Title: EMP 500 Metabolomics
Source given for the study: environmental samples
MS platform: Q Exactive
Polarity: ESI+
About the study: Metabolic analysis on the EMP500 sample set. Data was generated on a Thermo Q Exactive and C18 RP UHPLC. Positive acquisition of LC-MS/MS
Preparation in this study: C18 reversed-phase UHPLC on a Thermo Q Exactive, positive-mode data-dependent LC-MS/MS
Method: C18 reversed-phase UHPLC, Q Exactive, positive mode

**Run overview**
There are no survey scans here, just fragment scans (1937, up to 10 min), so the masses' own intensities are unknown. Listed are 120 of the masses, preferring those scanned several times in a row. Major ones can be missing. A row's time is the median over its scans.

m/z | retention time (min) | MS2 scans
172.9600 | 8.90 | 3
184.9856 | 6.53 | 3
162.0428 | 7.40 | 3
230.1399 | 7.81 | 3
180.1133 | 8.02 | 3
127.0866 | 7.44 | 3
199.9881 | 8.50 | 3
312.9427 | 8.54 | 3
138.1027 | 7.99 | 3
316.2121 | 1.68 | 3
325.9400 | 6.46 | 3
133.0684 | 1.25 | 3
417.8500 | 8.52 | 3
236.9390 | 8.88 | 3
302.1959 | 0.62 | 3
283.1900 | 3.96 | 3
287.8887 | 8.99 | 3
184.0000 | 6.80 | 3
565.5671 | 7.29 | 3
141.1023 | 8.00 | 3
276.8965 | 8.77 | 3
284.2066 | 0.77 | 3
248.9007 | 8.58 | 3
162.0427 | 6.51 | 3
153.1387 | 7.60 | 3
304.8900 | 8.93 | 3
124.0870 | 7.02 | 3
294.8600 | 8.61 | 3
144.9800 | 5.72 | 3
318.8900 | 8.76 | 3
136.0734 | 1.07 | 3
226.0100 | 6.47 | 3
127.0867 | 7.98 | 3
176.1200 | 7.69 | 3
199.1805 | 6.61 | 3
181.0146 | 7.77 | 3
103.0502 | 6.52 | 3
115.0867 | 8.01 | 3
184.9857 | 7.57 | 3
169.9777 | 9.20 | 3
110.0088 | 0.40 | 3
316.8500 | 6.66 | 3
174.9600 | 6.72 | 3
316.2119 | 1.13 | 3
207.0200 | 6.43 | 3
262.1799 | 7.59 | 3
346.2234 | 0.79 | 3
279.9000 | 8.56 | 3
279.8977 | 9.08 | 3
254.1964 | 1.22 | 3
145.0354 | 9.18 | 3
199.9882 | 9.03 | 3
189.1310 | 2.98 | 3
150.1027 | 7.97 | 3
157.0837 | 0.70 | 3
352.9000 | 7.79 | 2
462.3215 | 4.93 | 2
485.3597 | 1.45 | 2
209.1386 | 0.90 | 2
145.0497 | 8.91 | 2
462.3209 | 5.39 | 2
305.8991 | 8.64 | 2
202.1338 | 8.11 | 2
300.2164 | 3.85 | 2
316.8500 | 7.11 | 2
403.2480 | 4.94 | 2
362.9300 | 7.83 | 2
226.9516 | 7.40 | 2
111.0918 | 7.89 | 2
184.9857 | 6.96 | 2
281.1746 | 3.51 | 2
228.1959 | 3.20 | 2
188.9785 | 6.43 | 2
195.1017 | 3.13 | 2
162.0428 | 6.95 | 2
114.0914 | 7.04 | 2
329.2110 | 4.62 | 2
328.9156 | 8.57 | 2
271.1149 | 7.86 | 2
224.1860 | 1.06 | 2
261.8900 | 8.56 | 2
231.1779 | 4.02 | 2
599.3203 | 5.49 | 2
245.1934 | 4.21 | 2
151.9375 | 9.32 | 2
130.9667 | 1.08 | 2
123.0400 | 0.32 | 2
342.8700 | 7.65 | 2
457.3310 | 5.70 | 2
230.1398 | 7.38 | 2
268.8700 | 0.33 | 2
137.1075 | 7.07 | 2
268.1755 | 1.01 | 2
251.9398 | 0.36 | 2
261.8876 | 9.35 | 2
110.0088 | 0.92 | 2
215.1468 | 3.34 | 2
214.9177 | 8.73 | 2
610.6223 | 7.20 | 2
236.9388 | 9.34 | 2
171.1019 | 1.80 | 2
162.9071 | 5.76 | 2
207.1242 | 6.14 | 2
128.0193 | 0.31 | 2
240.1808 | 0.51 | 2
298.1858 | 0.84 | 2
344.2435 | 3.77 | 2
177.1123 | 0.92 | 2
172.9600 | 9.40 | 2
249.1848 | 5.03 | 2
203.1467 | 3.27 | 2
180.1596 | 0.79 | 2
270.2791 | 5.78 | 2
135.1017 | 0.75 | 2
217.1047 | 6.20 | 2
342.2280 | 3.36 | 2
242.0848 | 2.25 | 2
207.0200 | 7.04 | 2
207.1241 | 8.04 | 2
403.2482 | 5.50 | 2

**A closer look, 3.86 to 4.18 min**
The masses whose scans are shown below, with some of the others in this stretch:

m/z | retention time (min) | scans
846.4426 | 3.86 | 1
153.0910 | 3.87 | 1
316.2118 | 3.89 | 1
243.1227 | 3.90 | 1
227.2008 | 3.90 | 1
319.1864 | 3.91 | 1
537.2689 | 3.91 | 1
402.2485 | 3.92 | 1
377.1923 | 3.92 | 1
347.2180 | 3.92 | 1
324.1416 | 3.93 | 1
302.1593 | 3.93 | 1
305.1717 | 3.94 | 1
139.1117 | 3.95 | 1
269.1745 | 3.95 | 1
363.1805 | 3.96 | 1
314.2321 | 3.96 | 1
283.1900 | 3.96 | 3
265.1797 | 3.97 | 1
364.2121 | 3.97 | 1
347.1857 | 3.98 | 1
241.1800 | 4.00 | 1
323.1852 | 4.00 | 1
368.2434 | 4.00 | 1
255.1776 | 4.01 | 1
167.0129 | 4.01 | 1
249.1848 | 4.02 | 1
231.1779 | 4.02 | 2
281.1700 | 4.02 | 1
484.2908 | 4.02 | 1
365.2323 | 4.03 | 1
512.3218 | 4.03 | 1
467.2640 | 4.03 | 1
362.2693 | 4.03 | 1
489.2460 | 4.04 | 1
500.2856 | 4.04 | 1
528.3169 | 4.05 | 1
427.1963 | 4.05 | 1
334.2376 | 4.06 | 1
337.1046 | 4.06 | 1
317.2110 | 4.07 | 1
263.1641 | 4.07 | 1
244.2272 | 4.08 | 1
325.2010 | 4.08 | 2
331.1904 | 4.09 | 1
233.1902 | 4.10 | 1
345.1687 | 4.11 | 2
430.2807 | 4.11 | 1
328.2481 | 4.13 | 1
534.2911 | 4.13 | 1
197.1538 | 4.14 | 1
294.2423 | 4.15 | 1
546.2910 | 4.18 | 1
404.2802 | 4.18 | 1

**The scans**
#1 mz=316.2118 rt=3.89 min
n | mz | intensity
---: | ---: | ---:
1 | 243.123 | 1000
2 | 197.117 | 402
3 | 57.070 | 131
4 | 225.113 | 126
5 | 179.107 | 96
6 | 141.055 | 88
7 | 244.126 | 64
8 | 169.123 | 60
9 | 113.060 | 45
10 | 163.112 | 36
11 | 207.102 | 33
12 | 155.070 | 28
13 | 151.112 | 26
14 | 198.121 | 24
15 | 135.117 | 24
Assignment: C16H30NO5+; most likely C16H26O5 as [M+NH4]+. No structure assigned. Confidence 0.97.
Peak formulas, by exact mass:
m/z 243.123 C12H19O5+ (loss of C4H11N)
m/z 197.117 C11H17O3+
m/z 169.123 C10H17O2+
m/z 141.055 C7H9O3+
m/z 113.060 C6H9O2+
m/z 57.070 C4H9+

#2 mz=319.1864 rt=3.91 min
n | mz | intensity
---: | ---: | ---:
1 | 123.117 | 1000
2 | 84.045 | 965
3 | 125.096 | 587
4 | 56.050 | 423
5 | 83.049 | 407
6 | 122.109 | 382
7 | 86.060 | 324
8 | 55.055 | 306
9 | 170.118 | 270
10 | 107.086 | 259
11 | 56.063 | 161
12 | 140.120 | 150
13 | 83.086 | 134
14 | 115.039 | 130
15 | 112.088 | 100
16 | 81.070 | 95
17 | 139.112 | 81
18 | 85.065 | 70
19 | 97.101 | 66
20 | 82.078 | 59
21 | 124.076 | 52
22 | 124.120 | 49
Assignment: C14H27N2O6+; most likely C14H23NO6 as [M+NH4]+. No structure assigned. This ion alone may not settle the call. Confidence 0.78.
Peak formulas, by exact mass:
m/z 170.118 C9H16NO2+
m/z 139.112 C9H15O+
m/z 125.096 C8H13O+
m/z 124.076 C7H10NO+
m/z 123.117 C9H15+
m/z 115.039 C5H7O3+
m/z 107.086 C8H11+
m/z 97.101 C7H13+
m/z 86.060 C4H8NO+
m/z 85.065 C5H9O+
m/z 84.045 C4H6NO+
m/z 83.086 C6H11+
m/z 83.049 C5H7O+
m/z 81.070 C6H9+
m/z 56.050 C3H6N+
m/z 55.055 C4H7+

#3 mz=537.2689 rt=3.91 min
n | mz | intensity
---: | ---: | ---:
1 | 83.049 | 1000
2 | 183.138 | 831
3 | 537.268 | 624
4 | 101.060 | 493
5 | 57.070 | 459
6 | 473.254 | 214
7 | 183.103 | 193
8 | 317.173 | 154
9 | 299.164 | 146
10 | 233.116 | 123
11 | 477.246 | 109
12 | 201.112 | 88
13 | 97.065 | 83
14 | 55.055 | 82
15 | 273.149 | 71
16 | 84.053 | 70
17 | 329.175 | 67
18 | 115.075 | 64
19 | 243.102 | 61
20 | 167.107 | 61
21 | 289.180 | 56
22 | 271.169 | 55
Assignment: Ion formula probably C28H41O10+. Confidence 0.57.
Peak formulas, by exact mass:
m/z 537.268 C28H41O10+ precursor
m/z 473.254 C27H37O7+ (loss of CH2O2 + H2O)
m/z 329.175 C20H25O4+
m/z 299.164 C19H23O3+
m/z 289.180 C18H25O3+
m/z 273.149 C17H21O3+
m/z 271.169 C18H23O2+
m/z 243.102 C15H15O3+
m/z 233.116 C14H17O3+
m/z 201.112 C10H17O4+
m/z 183.138 C11H19O2+
m/z 183.103 C10H15O3+
m/z 167.107 C10H15O2+
m/z 115.075 C6H11O2+
m/z 101.060 C5H9O2+
m/z 97.065 C6H9O+
m/z 83.049 C5H7O+
m/z 57.070 C4H9+
m/z 55.055 C4H7+

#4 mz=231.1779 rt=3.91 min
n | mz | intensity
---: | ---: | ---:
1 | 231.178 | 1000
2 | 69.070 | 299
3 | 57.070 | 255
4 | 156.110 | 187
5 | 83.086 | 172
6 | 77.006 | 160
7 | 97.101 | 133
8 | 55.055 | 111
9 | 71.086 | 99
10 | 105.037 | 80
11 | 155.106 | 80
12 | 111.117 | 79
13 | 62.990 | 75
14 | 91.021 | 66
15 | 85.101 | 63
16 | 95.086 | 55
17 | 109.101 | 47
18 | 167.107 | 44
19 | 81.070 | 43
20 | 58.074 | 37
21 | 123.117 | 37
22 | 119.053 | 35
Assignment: C13H27OS+; most likely C13H26OS as [M+H]+. No structure assigned. Confidence 0.74.
Possible structures for C13H26OS [M+H]+ (probability):
1-sulfinyltridecane, CCCCCCCCCCCCC=S=O, p=10%
something else, p=90%
Peak formulas, by exact mass:
m/z 231.178 C13H27OS+ precursor
m/z 123.117 C9H15+
m/z 119.053 C5H11OS+
m/z 111.117 C8H15+
m/z 109.101 C8H13+
m/z 105.037 C4H9OS+
m/z 97.101 C7H13+
m/z 95.086 C7H11+
m/z 91.021 C3H7OS+
m/z 85.101 C6H13+
m/z 83.086 C6H11+
m/z 81.070 C6H9+
m/z 77.006 C2H5OS+
m/z 71.086 C5H11+
m/z 69.070 C5H9+
m/z 62.990 CH3OS+
m/z 57.070 C4H9+
m/z 55.055 C4H7+

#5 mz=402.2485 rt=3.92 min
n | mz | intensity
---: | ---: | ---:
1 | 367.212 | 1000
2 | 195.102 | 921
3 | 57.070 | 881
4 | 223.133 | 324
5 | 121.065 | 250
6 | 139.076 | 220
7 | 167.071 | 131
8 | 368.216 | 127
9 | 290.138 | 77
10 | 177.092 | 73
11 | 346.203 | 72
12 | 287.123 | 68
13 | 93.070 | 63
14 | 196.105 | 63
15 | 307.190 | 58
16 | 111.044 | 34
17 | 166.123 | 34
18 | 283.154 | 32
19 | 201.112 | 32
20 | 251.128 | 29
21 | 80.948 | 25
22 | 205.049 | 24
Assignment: Ion formula probably C20H36NO7+. Confidence 0.57.
Peak formulas, by exact mass:
m/z 367.212 C20H31O6+ (loss of H2O + NH3)
m/z 307.190 C18H27O4+
m/z 223.133 C13H19O3+
m/z 195.102 C11H15O3+
m/z 177.092 C11H13O2+
m/z 167.071 C9H11O3+
m/z 139.076 C8H11O2+
m/z 121.065 C8H9O+
m/z 93.070 C7H9+
m/z 57.070 C4H9+

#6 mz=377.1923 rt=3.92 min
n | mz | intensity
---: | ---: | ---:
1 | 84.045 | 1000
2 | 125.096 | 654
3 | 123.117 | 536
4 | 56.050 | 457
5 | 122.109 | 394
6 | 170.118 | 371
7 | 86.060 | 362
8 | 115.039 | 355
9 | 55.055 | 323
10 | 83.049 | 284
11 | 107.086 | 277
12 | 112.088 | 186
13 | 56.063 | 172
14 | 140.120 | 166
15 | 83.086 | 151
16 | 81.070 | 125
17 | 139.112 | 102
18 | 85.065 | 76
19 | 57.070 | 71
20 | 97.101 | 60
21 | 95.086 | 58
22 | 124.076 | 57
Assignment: Ion formula probably C19H30NaO6+. A better scan would help confirm this. Confidence 0.74.
Peak formulas, by exact mass:
m/z 139.112 C9H15O+
m/z 125.096 C8H13O+
m/z 123.117 C9H15+
m/z 115.039 C5H7O3+
m/z 107.086 C8H11+
m/z 97.101 C7H13+
m/z 95.086 C7H11+
m/z 85.065 C5H9O+
m/z 83.086 C6H11+
m/z 83.049 C5H7O+
m/z 81.070 C6H9+
m/z 57.070 C4H9+
m/z 55.055 C4H7+

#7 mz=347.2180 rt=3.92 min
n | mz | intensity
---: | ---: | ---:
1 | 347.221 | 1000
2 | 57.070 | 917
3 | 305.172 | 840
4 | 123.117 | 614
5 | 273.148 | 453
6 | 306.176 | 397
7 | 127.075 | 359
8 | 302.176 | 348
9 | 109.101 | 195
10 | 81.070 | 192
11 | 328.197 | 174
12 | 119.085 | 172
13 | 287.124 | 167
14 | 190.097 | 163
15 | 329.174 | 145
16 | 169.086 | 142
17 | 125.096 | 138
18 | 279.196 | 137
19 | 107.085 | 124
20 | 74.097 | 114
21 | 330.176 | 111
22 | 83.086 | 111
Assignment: C19H32NaO4+; most likely C19H32O4 as [M+Na]+. No structure assigned. A better scan would help confirm this. Confidence 0.70.
Peak formulas, by exact mass:
m/z 347.221 C19H32NaO4+ precursor
m/z 305.172 C16H26NaO4+ (loss of C3H6)
m/z 279.196 C17H27O3+ (loss of C2H5NaO)
m/z 273.148 C15H22NaO3+ (loss of C4H10O)
m/z 169.086 C9H13O3+
m/z 127.075 C7H11O2+
m/z 125.096 C8H13O+
m/z 123.117 C9H15+
m/z 119.085 C9H11+
m/z 109.101 C8H13+
m/z 107.085 C8H11+
m/z 83.086 C6H11+
m/z 81.070 C6H9+
m/z 57.070 C4H9+

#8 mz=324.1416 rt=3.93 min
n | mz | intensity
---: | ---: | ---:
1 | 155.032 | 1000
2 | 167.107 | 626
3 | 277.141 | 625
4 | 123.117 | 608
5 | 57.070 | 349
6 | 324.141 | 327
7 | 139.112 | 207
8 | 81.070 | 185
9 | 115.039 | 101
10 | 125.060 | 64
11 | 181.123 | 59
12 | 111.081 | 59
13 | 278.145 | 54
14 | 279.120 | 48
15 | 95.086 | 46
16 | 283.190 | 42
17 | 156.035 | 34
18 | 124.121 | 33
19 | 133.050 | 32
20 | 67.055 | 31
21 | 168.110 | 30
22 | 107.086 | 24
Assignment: Appears at about the same time as scan 2, and the two masses fit one molecule, C14H23NO6, as [M+NH4]+ there and [M+Na]+ here. The ion is then C14H23NNaO6+.
Peak formulas, by exact mass:
m/z 324.141 C14H23NNaO6+ precursor
m/z 279.120 C13H20NaO5+ (loss of CH3NO)
m/z 181.123 C11H17O2+
m/z 167.107 C10H15O2+
m/z 155.032 C5H8NaO4+
m/z 139.112 C9H15O+
m/z 125.060 C7H9O2+
m/z 123.117 C9H15+
m/z 115.039 C5H7O3+
m/z 111.081 C7H11O+
m/z 95.086 C7H11+
m/z 81.070 C6H9+
m/z 57.070 C4H9+

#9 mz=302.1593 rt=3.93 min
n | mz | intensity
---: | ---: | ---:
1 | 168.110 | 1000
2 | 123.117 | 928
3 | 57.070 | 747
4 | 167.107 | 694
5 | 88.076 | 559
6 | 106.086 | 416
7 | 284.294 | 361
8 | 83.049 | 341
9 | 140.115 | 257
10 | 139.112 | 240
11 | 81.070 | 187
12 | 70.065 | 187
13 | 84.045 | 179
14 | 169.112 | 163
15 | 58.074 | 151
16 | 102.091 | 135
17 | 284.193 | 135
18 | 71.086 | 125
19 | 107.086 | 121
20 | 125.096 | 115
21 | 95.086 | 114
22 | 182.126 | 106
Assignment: Comes out with scan 2, and together they fit one molecule, C14H23NO6, as [M+NH4]+ there and [M+H]+ here. So this ion is probably C14H24NO6+.
Peak formulas, by exact mass:
m/z 167.107 C10H15O2+
m/z 139.112 C9H15O+
m/z 125.096 C8H13O+
m/z 123.117 C9H15+
m/z 107.086 C8H11+
m/z 95.086 C7H11+
m/z 83.049 C5H7O+
m/z 81.070 C6H9+
m/z 71.086 C5H11+
m/z 57.070 C4H9+

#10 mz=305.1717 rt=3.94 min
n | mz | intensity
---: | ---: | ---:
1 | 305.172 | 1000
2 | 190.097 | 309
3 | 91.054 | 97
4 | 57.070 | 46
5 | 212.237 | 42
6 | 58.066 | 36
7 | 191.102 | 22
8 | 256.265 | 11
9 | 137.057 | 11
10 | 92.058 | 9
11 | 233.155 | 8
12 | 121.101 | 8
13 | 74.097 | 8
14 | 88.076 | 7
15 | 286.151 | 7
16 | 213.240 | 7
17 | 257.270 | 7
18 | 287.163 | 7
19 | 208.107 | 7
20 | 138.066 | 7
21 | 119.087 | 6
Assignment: Ion formula probably C16H26NaO4+. A better scan would help confirm this. Confidence 0.70.
Peak formulas, by exact mass:
m/z 305.172 C16H26NaO4+ precursor
m/z 91.054 C7H7+
m/z 57.070 C4H9+

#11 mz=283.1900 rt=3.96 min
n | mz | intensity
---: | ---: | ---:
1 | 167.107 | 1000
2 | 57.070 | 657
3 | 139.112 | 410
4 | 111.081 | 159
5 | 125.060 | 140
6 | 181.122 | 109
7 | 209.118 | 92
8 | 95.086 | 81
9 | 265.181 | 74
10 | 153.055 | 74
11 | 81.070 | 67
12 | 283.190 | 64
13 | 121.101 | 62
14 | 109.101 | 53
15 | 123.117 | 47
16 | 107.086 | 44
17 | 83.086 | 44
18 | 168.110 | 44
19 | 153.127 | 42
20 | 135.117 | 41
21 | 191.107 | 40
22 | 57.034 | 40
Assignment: Composition C16H27O4+; not identified further. Confidence 0.99.
Peak formulas, by exact mass:
m/z 283.190 C16H27O4+ precursor
m/z 265.181 C16H25O3+ (loss of H2O)
m/z 209.118 C12H17O3+ (loss of C4H10O)
m/z 181.122 C11H17O2+
m/z 167.107 C10H15O2+
m/z 153.127 C10H17O+
m/z 153.055 C8H9O3+
m/z 139.112 C9H15O+
m/z 135.117 C10H15+
m/z 125.060 C7H9O2+
m/z 123.117 C9H15+
m/z 121.101 C9H13+
m/z 111.081 C7H11O+
m/z 109.101 C8H13+
m/z 107.086 C8H11+
m/z 95.086 C7H11+
m/z 83.086 C6H11+
m/z 81.070 C6H9+
m/z 57.070 C4H9+

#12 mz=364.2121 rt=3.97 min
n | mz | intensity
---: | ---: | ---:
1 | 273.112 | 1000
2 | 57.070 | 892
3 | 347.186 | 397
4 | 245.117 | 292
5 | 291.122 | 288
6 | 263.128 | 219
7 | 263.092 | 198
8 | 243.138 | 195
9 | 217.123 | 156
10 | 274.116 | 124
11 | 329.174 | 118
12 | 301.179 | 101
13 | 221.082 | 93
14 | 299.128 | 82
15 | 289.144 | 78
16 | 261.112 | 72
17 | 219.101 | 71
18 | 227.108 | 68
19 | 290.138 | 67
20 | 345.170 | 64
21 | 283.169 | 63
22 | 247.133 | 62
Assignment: Ion formula probably C20H30NO5+. Confidence 0.84.
Peak formulas, by exact mass:
m/z 347.186 C20H27O5+ (loss of NH3)
m/z 329.174 C20H25O4+ (loss of H2O + NH3)
m/z 301.179 C19H25O3+ (loss of CH5NO2)
m/z 291.122 C16H19O5+ (loss of C4H11N)
m/z 290.138 C16H20NO4+ (loss of C4H10O)
m/z 289.144 C17H21O4+ (loss of C3H9NO)
m/z 283.169 C19H23O2+
m/z 263.128 C15H19O4+
m/z 263.092 C14H15O5+
m/z 261.112 C15H17O4+
m/z 247.133 C15H19O3+
m/z 245.117 C15H17O3+
m/z 243.138 C16H19O2+
m/z 221.082 C12H13O4+
m/z 219.101 C13H15O3+
m/z 217.123 C14H17O2+
m/z 57.070 C4H9+

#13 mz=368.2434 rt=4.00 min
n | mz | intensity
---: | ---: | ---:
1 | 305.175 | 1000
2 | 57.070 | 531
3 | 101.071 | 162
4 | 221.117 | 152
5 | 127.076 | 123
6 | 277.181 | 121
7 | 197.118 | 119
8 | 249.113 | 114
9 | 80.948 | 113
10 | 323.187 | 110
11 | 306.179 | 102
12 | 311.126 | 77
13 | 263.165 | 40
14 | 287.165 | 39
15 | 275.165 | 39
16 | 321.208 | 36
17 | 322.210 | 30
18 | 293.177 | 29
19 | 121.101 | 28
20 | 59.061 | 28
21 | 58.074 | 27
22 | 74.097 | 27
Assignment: C20H34NO5+; most likely C20H30O5 as [M+NH4]+. No structure assigned. Confidence 0.93.
Peak formulas, by exact mass:
m/z 323.187 C18H27O5+ (loss of C2H7N)
m/z 305.175 C18H25O4+
m/z 277.181 C17H25O3+ (loss of C3H9NO2)
m/z 221.117 C13H17O3+
m/z 197.118 C11H17O3+
m/z 127.076 C7H11O2+
m/z 57.070 C4H9+

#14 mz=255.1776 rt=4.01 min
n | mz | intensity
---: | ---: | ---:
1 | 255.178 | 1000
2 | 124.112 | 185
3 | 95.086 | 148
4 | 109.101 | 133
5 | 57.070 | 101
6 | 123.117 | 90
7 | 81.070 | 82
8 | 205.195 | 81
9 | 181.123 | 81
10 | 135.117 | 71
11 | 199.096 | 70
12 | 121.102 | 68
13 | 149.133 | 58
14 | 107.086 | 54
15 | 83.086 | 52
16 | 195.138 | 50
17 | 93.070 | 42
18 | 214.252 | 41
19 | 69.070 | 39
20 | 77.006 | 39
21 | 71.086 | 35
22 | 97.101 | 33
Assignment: Ion formula probably C15H27OS+. A better scan would help confirm this. Confidence 0.75.
Peak formulas, by exact mass:
m/z 255.178 C15H27OS+ precursor
m/z 205.195 C15H25+ (loss of H2OS)
m/z 149.133 C11H17+
m/z 135.117 C10H15+
m/z 123.117 C9H15+
m/z 121.102 C9H13+
m/z 109.101 C8H13+
m/z 107.086 C8H11+
m/z 97.101 C7H13+
m/z 95.086 C7H11+
m/z 93.070 C7H9+
m/z 83.086 C6H11+
m/z 81.070 C6H9+
m/z 77.006 C2H5OS+
m/z 71.086 C5H11+
m/z 69.070 C5H9+
m/z 57.070 C4H9+

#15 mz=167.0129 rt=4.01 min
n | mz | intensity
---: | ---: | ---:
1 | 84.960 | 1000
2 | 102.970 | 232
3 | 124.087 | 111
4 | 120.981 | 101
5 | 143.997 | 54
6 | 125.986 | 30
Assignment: Reads as calcium adduct ion (CaC5H7N2O2+). Confidence 0.89.

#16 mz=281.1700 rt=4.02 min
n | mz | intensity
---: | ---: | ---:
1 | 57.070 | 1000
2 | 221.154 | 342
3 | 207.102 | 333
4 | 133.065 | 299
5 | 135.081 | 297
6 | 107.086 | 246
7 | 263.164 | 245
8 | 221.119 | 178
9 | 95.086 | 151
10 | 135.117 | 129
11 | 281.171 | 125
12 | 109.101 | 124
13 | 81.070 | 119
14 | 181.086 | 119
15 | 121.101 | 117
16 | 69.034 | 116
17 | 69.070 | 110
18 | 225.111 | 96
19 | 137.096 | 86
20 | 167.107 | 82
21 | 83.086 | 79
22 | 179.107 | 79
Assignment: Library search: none. No confident formula. Low-mass fragments fit 135.117 C10H15+, 109.101 C8H13+, 107.086 C8H11+, 95.086 C7H11+, 83.086 C6H11+, 81.070 C6H9+, 69.070 C5H9+, 69.034 C4H5O+, 57.070 C4H9+.

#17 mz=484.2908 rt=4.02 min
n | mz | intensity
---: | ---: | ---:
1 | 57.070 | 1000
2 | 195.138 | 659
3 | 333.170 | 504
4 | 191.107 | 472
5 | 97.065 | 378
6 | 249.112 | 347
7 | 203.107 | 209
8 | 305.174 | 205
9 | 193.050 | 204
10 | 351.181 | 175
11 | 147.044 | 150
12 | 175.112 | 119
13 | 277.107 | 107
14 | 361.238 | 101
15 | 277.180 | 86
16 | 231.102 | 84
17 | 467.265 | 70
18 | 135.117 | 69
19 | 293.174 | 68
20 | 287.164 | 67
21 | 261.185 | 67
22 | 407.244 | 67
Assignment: C25H42NO8+; most likely C25H38O8 as [M+NH4]+. No structure assigned. Confidence 0.98.
Peak formulas, by exact mass:
m/z 467.265 C25H39O8+ (loss of NH3)
m/z 407.244 C23H35O6+ (loss of C2H7NO2)
m/z 361.238 C22H33O4+
m/z 351.181 C19H27O6+
m/z 305.174 C18H25O4+
m/z 293.174 C17H25O4+
m/z 277.180 C17H25O3+
m/z 261.185 C17H25O2+
m/z 249.112 C14H17O4+
m/z 231.102 C14H15O3+
m/z 203.107 C13H15O2+
m/z 195.138 C12H19O2+
m/z 193.050 C10H9O4+
m/z 191.107 C12H15O2+
m/z 175.112 C12H15O+
m/z 147.044 C9H7O2+
m/z 135.117 C10H15+
m/z 97.065 C6H9O+
m/z 57.070 C4H9+

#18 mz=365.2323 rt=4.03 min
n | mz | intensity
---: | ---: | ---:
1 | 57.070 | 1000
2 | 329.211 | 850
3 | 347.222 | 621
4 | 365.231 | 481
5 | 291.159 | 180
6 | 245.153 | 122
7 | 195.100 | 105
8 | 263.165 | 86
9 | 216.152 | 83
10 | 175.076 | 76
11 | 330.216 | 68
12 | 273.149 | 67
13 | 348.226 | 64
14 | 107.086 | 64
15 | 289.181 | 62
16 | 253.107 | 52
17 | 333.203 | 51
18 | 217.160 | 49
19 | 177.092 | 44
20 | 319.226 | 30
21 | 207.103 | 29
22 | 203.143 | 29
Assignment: Composition C21H33O5+; not identified further. Confidence 0.93.
Peak formulas, by exact mass:
m/z 365.231 C21H33O5+ precursor
m/z 347.222 C21H31O4+ (loss of H2O)
m/z 329.211 C21H29O3+ (loss of 2 H2O)
m/z 291.159 C17H23O4+ (loss of C4H10O)
m/z 289.181 C18H25O3+ (loss of C3H8O2)
m/z 263.165 C16H23O3+
m/z 253.107 C13H17O5+
m/z 245.153 C16H21O2+
m/z 177.092 C11H13O2+
m/z 175.076 C11H11O2+
m/z 107.086 C8H11+
m/z 57.070 C4H9+

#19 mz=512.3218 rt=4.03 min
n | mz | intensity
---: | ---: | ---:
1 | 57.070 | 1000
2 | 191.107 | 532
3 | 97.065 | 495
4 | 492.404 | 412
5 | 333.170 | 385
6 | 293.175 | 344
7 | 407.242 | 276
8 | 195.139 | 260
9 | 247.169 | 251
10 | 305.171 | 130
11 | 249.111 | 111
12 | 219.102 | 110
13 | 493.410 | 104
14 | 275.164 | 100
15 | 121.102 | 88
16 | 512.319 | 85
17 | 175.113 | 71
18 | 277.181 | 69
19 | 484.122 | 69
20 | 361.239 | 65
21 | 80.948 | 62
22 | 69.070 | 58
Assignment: C27H46NO8+; most likely C27H42O8 as [M+NH4]+. No structure assigned. A better scan would help confirm this. Confidence 0.72.
Peak formulas, by exact mass:
m/z 512.319 C27H46NO8+ precursor
m/z 407.242 C23H35O6+
m/z 361.239 C22H33O4+
m/z 293.175 C17H25O4+
m/z 277.181 C17H25O3+
m/z 275.164 C17H23O3+
m/z 247.169 C16H23O2+
m/z 219.102 C13H15O3+
m/z 195.139 C12H19O2+
m/z 191.107 C12H15O2+
m/z 175.113 C12H15O+
m/z 121.102 C9H13+
m/z 97.065 C6H9O+
m/z 69.070 C5H9+
m/z 57.070 C4H9+

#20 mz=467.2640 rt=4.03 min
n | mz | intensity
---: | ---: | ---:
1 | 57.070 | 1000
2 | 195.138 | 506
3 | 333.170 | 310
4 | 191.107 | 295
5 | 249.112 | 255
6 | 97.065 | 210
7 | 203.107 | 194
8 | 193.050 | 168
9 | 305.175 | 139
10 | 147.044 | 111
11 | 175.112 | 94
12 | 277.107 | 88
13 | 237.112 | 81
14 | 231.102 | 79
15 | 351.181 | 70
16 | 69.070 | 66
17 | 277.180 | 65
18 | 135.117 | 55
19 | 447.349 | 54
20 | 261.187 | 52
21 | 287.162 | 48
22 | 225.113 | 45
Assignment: Appears at about the same time as scan 17, and the two masses fit one molecule, C25H38O8, as [M+NH4]+ there and [M+H]+ here. So this ion is probably C25H39O8+.
Peak formulas, by exact mass:
m/z 351.181 C19H27O6+
m/z 333.170 C19H25O5+
m/z 305.175 C18H25O4+
m/z 277.180 C17H25O3+
m/z 277.107 C15H17O5+
m/z 249.112 C14H17O4+
m/z 237.112 C13H17O4+
m/z 231.102 C14H15O3+
m/z 225.113 C12H17O4+
m/z 203.107 C13H15O2+
m/z 195.138 C12H19O2+
m/z 193.050 C10H9O4+
m/z 191.107 C12H15O2+
m/z 175.112 C12H15O+
m/z 147.044 C9H7O2+
m/z 135.117 C10H15+
m/z 97.065 C6H9O+
m/z 69.070 C5H9+
m/z 57.070 C4H9+

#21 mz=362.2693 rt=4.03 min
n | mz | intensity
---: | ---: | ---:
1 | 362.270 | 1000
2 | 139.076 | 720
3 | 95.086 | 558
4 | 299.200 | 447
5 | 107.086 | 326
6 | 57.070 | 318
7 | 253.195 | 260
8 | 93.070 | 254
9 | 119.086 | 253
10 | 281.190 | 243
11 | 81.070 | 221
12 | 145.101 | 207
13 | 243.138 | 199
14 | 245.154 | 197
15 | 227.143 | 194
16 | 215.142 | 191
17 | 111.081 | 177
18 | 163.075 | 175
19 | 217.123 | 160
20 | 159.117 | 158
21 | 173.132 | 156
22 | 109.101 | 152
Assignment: Ion formula probably C22H36NO3+. Confidence 0.81.
Peak formulas, by exact mass:
m/z 362.270 C22H36NO3+ precursor
m/z 299.200 C20H27O2+
m/z 281.190 C20H25O+
m/z 253.195 C19H25+
m/z 245.154 C16H21O2+
m/z 217.123 C14H17O2+
m/z 215.142 C15H19O+
m/z 173.132 C13H17+
m/z 163.075 C10H11O2+
m/z 159.117 C12H15+
m/z 145.101 C11H13+
m/z 139.076 C8H11O2+
m/z 119.086 C9H11+
m/z 111.081 C7H11O+
m/z 109.101 C8H13+
m/z 107.086 C8H11+
m/z 95.086 C7H11+
m/z 93.070 C7H9+
m/z 81.070 C6H9+
m/z 57.070 C4H9+

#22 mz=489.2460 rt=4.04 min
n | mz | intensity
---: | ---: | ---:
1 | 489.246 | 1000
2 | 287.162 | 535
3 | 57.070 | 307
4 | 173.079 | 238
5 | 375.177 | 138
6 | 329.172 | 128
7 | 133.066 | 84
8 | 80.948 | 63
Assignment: Appears at about the same time as scan 17, and the two masses fit one molecule, C25H38O8, as [M+NH4]+ there and [M+Na]+ here. The ion is then C25H38NaO8+.
Peak formulas, by exact mass:
m/z 489.246 C25H38NaO8+ precursor
m/z 375.177 C19H28NaO6+
m/z 329.172 C18H26NaO4+
m/z 287.162 C16H24NaO3+
m/z 173.079 C6H14NaO4+
m/z 133.066 C9H9O+
m/z 57.070 C4H9+

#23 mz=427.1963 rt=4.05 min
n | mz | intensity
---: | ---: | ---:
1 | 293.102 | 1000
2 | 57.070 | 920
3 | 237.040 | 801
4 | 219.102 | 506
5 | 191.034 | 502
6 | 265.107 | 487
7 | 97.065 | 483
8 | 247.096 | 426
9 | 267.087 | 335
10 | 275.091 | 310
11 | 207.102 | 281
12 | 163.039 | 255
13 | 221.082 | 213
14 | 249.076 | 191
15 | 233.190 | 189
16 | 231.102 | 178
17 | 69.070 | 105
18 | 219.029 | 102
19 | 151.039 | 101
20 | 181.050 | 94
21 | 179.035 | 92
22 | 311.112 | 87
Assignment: Ion formula probably C21H31O9+. Confidence 0.84.
Peak formulas, by exact mass:
m/z 311.112 C15H19O7+
m/z 293.102 C15H17O6+
m/z 267.087 C13H15O6+
m/z 265.107 C14H17O5+
m/z 249.076 C13H13O5+
m/z 247.096 C14H15O4+
m/z 237.040 C11H9O6+
m/z 233.190 C16H25O+
m/z 231.102 C14H15O3+
m/z 221.082 C12H13O4+
m/z 219.102 C13H15O3+
m/z 219.029 C11H7O5+
m/z 207.102 C12H15O3+
m/z 191.034 C10H7O4+
m/z 181.050 C9H9O4+
m/z 179.035 C9H7O4+
m/z 163.039 C9H7O3+
m/z 151.039 C8H7O3+
m/z 97.065 C6H9O+
m/z 69.070 C5H9+
m/z 57.070 C4H9+

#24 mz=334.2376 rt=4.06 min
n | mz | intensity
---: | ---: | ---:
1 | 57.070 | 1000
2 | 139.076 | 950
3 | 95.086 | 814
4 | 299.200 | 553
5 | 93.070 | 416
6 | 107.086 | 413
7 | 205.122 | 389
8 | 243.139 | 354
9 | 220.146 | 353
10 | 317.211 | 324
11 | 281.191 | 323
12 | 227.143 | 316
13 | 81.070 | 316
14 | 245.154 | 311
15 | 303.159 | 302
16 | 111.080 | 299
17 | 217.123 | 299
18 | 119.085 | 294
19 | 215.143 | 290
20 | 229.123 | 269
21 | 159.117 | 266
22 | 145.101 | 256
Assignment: C20H32NO3+; most likely C20H28O3 as [M+NH4]+. No structure assigned. Confidence 0.99.
Peak formulas, by exact mass:
m/z 317.211 C20H29O3+ (loss of NH3)
m/z 299.200 C20H27O2+ (loss of H2O + NH3)
m/z 281.191 C20H25O+ (loss of 2 H2O + NH3)
m/z 245.154 C16H21O2+ (loss of C4H11NO)
m/z 220.146 C14H20O2+•
m/z 217.123 C14H17O2+
m/z 215.143 C15H19O+
m/z 205.122 C13H17O2+
m/z 159.117 C12H15+
m/z 145.101 C11H13+
m/z 139.076 C8H11O2+
m/z 119.085 C9H11+
m/z 111.080 C7H11O+
m/z 107.086 C8H11+
m/z 95.086 C7H11+
m/z 93.070 C7H9+
m/z 81.070 C6H9+
m/z 57.070 C4H9+

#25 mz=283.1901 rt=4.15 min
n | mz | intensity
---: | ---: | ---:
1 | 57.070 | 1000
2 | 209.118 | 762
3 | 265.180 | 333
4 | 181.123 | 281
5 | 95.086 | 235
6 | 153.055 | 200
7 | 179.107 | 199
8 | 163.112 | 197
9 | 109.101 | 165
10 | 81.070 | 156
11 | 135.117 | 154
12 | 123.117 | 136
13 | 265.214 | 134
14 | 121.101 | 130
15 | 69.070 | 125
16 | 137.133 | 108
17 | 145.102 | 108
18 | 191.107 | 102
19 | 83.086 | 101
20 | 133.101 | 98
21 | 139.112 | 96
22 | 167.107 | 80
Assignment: Composition C16H27O4+; not identified further. Confidence 1.00.
Peak formulas, by exact mass:
m/z 265.180 C16H25O3+ (loss of H2O)
m/z 209.118 C12H17O3+ (loss of C4H10O)
m/z 181.123 C11H17O2+
m/z 179.107 C11H15O2+
m/z 167.107 C10H15O2+
m/z 163.112 C11H15O+
m/z 153.055 C8H9O3+
m/z 145.102 C11H13+
m/z 139.112 C9H15O+
m/z 137.133 C10H17+
m/z 135.117 C10H15+
m/z 133.101 C10H13+
m/z 123.117 C9H15+
m/z 121.101 C9H13+
m/z 109.101 C8H13+
m/z 95.086 C7H11+
m/z 83.086 C6H11+
m/z 81.070 C6H9+
m/z 69.070 C5H9+
m/z 57.070 C4H9+

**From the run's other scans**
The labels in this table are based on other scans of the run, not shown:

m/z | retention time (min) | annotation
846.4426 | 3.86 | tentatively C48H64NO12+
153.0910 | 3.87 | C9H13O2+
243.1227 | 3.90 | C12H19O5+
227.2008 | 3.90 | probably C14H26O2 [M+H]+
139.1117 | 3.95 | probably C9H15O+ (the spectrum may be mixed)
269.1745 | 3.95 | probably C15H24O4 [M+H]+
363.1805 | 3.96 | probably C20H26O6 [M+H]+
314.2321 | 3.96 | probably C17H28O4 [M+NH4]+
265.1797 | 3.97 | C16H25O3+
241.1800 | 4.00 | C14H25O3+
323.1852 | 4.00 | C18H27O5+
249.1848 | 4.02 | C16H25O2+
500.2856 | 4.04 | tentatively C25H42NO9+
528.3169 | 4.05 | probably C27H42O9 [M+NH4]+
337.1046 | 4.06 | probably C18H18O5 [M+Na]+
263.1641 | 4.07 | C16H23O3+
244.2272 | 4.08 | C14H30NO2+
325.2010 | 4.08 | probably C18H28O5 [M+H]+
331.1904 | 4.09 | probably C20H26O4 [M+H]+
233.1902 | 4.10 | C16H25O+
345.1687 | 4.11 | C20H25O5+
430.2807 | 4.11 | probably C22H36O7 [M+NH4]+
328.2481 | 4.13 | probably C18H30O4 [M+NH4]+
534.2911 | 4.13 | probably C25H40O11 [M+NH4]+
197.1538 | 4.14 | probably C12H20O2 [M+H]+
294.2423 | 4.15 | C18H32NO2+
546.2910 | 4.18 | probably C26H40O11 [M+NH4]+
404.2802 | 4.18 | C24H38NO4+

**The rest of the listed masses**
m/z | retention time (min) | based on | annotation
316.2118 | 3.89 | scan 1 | probably C16H26O5 [M+NH4]+
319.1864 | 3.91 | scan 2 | probably C14H23NO6 [M+NH4]+
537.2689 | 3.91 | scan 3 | tentatively C28H41O10+
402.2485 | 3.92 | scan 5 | tentatively C20H36NO7+
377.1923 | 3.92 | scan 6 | tentatively C19H30NaO6+
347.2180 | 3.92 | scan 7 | probably C19H32O4 [M+Na]+
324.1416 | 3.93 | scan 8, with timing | probably [M+Na]+ of the molecule that gives 319.1864 (C14H23NO6)
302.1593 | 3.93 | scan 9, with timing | probably [M+H]+ of the molecule that gives 319.1864 (C14H23NO6)
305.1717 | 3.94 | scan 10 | tentatively C16H26NaO4+
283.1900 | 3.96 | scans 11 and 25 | C16H27O4+
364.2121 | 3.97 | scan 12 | tentatively C20H30NO5+
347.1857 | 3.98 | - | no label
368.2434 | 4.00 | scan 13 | probably C20H30O5 [M+NH4]+
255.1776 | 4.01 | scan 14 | tentatively C15H27OS+
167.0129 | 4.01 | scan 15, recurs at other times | probably a calcium adduct ion (perhaps background, or a peak's tail)
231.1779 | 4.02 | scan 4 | probably C13H26OS [M+H]+
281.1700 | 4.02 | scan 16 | no label
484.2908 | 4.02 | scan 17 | probably C25H38O8 [M+NH4]+
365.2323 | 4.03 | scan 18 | C21H33O5+
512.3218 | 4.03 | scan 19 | probably C27H42O8 [M+NH4]+
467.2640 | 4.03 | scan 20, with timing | probably [M+H]+ of the molecule that gives 484.2908 (C25H38O8)
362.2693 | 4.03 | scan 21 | tentatively C22H36NO3+
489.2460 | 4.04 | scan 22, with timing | probably [M+Na]+ of the molecule that gives 484.2908 (C25H38O8)
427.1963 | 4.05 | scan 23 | tentatively C21H31O9+
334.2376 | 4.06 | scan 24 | probably C20H28O3 [M+NH4]+
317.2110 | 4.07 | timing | probably [M+H]+ of the molecule that gives 334.2376 (C20H28O3)

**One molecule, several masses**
- At 3.91 min, 3 masses probably come from one molecule, C14H23NO6: 319.1864 [M+NH4]+, 302.1593 [M+H]+ and 324.1416 [M+Na]+.
- At 4.02 min, 3 masses probably come from one molecule, C25H38O8: 484.2908 [M+NH4]+, 467.2640 [M+H]+ and 489.2460 [M+Na]+.
- At 4.06 min, 2 masses probably come from one molecule, C20H28O3: 334.2376 [M+NH4]+ and 317.2110 [M+H]+.